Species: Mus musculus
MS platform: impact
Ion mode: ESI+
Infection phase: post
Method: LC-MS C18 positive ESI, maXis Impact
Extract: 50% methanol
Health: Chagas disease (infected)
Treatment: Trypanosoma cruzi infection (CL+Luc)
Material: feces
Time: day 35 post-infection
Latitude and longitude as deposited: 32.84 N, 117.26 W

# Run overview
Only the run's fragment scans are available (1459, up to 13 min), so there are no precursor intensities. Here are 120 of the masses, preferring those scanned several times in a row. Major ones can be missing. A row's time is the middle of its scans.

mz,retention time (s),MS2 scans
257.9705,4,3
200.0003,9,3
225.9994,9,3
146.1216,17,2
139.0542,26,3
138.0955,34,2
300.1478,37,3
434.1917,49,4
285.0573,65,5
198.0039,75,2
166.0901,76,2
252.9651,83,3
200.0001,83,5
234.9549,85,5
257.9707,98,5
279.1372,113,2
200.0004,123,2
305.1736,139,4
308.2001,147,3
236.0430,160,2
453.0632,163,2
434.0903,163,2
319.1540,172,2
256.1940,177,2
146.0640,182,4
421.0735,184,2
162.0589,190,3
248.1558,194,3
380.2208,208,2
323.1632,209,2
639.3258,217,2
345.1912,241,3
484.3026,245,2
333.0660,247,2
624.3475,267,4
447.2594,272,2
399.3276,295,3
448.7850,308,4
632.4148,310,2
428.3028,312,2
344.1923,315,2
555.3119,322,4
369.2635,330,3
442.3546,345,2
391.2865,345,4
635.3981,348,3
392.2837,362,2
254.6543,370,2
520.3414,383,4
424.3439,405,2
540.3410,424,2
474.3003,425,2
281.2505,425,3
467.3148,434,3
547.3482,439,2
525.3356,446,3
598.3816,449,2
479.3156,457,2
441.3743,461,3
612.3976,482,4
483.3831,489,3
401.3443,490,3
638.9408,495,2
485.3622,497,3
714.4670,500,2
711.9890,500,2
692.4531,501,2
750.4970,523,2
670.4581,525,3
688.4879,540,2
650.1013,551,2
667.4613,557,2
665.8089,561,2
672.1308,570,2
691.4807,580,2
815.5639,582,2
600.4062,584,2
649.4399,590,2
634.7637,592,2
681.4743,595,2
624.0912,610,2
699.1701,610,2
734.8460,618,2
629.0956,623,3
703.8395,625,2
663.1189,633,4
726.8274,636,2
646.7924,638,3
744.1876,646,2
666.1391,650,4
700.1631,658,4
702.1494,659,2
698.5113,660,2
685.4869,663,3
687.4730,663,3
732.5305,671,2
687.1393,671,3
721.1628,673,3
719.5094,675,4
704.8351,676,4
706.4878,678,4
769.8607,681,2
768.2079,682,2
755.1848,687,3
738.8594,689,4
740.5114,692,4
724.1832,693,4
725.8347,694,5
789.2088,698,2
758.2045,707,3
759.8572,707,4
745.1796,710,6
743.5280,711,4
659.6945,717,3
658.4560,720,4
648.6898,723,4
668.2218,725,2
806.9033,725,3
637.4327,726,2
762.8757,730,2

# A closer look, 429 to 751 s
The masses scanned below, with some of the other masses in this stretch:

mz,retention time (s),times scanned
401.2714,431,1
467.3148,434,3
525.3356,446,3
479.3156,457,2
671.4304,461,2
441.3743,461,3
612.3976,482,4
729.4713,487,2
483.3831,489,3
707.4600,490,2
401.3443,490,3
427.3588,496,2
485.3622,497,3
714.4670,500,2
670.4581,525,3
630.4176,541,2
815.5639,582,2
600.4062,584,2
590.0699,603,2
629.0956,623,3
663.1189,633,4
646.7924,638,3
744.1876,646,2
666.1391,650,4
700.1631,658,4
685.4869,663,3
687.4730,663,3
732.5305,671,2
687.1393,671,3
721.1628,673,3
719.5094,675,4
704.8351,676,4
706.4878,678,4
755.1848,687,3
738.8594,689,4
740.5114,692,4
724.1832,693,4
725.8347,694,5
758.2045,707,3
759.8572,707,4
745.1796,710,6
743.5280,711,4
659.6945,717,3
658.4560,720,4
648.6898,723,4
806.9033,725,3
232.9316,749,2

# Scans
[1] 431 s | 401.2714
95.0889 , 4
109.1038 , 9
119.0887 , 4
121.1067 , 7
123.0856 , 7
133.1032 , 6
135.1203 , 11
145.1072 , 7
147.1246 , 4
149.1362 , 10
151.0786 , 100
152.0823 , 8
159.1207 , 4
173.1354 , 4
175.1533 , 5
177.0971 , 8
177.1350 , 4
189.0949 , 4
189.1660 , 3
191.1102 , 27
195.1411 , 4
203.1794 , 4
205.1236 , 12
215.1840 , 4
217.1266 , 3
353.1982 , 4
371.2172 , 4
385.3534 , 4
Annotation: Tentative composition C25H37O4+. Some main peaks are unassigned, so the spectrum may be mixed.

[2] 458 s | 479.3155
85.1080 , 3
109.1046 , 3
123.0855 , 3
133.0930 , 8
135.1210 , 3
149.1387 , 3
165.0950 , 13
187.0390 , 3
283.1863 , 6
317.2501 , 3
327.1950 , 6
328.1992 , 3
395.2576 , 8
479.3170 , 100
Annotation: Tentative composition C29H44NaO4+. This scan alone may not settle the call.

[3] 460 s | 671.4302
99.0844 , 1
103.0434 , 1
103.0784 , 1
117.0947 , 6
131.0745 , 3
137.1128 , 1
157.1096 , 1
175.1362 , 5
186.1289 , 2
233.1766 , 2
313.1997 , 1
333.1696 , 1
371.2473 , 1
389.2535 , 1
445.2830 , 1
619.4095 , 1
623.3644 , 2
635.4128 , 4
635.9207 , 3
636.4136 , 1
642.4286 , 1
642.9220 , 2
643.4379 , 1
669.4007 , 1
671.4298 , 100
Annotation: Losses from the precursor: CO to 643.4379, 2 H2O to 635.4128.

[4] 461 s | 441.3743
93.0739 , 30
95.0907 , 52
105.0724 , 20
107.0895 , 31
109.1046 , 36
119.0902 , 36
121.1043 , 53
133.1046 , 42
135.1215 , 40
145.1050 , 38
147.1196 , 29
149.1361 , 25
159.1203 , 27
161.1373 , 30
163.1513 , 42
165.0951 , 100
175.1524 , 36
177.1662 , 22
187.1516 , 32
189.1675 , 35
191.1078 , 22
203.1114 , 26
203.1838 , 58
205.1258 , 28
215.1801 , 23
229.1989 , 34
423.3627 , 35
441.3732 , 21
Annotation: Ion formula C30H49O2+; adduct and structure open. This scan alone may not settle the call. Some main peaks are unassigned, so the spectrum may be mixed.

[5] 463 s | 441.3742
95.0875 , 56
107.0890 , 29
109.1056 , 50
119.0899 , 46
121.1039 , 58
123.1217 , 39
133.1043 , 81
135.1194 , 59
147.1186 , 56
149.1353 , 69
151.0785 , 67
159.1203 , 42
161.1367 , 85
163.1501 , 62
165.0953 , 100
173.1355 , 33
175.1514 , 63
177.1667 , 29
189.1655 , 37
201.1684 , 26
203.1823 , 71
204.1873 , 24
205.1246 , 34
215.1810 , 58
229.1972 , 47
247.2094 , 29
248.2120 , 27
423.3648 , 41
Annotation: Ion formula C30H49O2+; adduct and structure open. This scan alone may not settle the call. Some main peaks are unassigned, so the spectrum may be mixed.

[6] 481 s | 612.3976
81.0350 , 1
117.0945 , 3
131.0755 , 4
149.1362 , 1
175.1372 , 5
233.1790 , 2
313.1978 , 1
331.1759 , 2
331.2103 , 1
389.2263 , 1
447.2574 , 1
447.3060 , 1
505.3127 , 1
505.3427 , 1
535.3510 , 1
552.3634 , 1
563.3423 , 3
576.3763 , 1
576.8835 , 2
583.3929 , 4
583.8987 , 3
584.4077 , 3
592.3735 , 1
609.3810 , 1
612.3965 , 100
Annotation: Losses from the precursor: 2 H2O to 576.3763.

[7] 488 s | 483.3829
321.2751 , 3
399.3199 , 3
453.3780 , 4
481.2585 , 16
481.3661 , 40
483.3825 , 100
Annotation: Tentative composition C30H52NaO3+. This scan alone may not settle the call.

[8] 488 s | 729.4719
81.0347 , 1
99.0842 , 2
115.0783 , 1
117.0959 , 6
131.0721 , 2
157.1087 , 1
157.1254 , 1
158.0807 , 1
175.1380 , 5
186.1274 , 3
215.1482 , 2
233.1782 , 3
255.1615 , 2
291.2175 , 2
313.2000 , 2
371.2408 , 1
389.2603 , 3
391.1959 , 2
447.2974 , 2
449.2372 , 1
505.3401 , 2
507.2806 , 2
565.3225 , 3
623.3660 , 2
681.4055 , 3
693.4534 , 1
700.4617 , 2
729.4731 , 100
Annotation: Losses from the precursor: 2 H2O to 693.4534.

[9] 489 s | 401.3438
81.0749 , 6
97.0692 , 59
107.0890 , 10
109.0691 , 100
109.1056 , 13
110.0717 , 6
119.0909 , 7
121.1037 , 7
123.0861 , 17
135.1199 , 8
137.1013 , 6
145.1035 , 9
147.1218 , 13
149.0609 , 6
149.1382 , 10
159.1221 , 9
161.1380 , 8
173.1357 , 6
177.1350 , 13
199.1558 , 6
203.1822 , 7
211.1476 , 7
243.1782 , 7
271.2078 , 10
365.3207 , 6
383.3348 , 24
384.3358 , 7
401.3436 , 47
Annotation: Ion C27H45O2+, likely [M+H]+ of C27H44O2; structure open. Some main peaks are unassigned, so the spectrum may be mixed.

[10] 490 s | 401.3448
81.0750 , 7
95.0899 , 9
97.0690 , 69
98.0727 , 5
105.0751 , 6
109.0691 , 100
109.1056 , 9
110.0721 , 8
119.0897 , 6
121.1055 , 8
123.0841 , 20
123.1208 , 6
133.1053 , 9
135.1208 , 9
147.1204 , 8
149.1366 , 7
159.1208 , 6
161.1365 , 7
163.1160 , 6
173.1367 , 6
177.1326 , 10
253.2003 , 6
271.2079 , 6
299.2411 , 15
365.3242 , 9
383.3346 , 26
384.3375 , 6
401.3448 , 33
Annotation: Ion C27H45O2+, likely [M+H]+ of C27H44O2; structure open. Some main peaks are unassigned, so the spectrum may be mixed.

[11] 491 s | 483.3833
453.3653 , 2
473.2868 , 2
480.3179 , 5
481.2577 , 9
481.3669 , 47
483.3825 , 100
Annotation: Tentative composition C30H52NaO3+.

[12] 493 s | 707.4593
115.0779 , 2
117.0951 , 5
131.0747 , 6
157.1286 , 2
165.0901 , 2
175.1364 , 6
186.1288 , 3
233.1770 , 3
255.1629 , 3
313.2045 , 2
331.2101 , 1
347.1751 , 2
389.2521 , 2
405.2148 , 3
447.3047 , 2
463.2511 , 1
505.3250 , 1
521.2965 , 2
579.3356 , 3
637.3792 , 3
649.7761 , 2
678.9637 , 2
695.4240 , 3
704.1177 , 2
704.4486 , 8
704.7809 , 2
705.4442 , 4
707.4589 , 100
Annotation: Tentative composition C34H68NaO13+. This scan alone may not settle the call.

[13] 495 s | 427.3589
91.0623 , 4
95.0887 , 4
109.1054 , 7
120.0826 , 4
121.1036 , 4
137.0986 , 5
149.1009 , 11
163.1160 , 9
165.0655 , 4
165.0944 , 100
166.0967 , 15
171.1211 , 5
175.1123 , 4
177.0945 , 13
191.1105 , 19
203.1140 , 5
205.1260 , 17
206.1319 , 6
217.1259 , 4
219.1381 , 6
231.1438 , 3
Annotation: Tentative composition C29H47O2+. This scan alone may not settle the call. Some main peaks are unassigned, so the spectrum may be mixed.

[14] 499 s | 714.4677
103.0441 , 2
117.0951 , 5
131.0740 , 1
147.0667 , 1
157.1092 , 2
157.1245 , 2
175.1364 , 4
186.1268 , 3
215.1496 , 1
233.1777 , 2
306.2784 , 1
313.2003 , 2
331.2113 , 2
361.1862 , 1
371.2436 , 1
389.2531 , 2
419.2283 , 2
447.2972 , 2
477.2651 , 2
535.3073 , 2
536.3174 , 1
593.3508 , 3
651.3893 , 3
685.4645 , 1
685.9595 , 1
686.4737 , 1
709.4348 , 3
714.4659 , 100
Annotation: Losses from the precursor: CO to 686.4737.

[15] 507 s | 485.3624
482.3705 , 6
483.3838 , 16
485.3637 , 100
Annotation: Ion formula C29H50NaO4+; adduct and structure open. Another ion of the same compound would help confirm this.

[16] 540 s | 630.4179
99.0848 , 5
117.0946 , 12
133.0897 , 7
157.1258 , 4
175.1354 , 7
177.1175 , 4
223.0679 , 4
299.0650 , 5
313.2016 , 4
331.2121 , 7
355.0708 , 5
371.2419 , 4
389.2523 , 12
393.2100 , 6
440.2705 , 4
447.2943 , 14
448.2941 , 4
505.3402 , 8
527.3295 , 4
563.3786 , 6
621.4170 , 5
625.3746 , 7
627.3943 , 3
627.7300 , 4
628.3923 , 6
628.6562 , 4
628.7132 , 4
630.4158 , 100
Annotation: Likely siloxane background ion. This scan alone may not settle the call. (p = 0.93)

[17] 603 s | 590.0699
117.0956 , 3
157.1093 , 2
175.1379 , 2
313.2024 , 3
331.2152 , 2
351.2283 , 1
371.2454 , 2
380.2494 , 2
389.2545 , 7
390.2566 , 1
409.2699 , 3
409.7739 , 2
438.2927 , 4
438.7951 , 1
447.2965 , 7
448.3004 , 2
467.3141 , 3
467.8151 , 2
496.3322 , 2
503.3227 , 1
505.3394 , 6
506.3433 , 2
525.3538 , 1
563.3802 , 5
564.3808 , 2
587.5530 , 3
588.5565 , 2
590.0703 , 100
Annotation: Likely inorganic or metal-containing ion. This scan alone may not settle the call. (p = 0.78)

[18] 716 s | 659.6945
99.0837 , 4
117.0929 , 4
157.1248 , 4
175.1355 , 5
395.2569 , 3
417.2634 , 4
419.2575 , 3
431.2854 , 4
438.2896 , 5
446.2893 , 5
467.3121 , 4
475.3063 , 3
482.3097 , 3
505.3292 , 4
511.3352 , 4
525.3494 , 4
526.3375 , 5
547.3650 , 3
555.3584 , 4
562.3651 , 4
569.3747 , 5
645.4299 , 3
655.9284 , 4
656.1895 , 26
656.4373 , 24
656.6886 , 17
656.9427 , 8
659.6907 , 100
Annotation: No annotation.

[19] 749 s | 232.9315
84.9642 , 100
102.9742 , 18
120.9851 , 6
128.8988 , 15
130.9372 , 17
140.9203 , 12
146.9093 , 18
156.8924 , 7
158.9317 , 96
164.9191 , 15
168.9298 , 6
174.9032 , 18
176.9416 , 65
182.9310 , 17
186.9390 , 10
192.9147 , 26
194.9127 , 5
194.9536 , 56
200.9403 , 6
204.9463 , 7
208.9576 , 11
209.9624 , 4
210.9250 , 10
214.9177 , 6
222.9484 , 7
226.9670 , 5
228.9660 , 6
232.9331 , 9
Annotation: Likely inorganic or metal-containing ion. (p = 0.80)

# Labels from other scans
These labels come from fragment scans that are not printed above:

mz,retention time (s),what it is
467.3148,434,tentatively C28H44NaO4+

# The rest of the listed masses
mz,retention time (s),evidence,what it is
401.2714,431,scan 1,tentatively C25H37O4+ (the spectrum may be mixed)
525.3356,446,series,"probably a PEG-type polymer or detergent, in a series 44.026 Da apart in neutral mass"
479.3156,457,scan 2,tentatively C29H44NaO4+
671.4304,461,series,"probably a PEG-type polymer or detergent, in a series 44.026 Da apart in neutral mass"
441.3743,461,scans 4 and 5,probably C30H49O2+ (the spectrum may be mixed)
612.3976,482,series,"probably a PEG-type polymer or detergent, in a series 44.026 Da apart in neutral mass"
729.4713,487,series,"probably a PEG-type polymer or detergent, in a series 44.026 Da apart in neutral mass"
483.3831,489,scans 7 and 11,tentatively C30H52NaO3+
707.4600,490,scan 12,"tentatively C34H68NaO13+, in a PEG-type series, so probably a contaminant"
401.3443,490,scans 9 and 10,probably C27H44O2 [M+H]+ (the spectrum may be mixed)
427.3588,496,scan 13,tentatively C29H47O2+ (the spectrum may be mixed)
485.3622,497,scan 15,probably C29H50NaO4+
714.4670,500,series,"probably a PEG-type polymer or detergent, in a series 44.026 Da apart in neutral mass"
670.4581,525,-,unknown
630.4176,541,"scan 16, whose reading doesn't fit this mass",unknown
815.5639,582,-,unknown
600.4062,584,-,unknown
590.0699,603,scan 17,probably an inorganic or metal-containing ion
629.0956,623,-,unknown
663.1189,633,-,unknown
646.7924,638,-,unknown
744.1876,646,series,"probably a PEG-type polymer or detergent, in a series 44.026 Da apart in neutral mass"
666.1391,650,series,"probably a PEG-type polymer or detergent, in a series 44.026 Da apart in neutral mass"
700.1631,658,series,"probably a PEG-type polymer or detergent, in a series 44.026 Da apart in neutral mass"
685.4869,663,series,"probably a PEG-type polymer or detergent, in a series 44.026 Da apart in neutral mass"
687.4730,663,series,"probably a PEG-type polymer or detergent, in a series 44.026 Da apart in neutral mass"
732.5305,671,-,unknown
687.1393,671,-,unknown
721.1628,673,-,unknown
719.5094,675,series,"probably a PEG-type polymer or detergent, in a series 44.026 Da apart in neutral mass"
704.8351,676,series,"probably a PEG-type polymer or detergent, in a series 44.026 Da apart in neutral mass"
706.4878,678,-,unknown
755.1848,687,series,"probably a PEG-type polymer or detergent, in a series 44.026 Da apart in neutral mass"
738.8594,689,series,"probably a PEG-type polymer or detergent, in a series 44.026 Da apart in neutral mass"
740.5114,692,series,"probably a PEG-type polymer or detergent, in a series 44.026 Da apart in neutral mass"
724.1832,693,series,"probably a PEG-type polymer or detergent, in a series 44.026 Da apart in neutral mass"
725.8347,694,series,"probably a PEG-type polymer or detergent, in a series 44.026 Da apart in neutral mass"
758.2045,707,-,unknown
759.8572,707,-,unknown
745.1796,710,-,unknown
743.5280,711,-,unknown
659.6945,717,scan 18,unknown
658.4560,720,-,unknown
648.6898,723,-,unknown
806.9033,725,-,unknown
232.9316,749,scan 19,probably an inorganic or metal-containing ion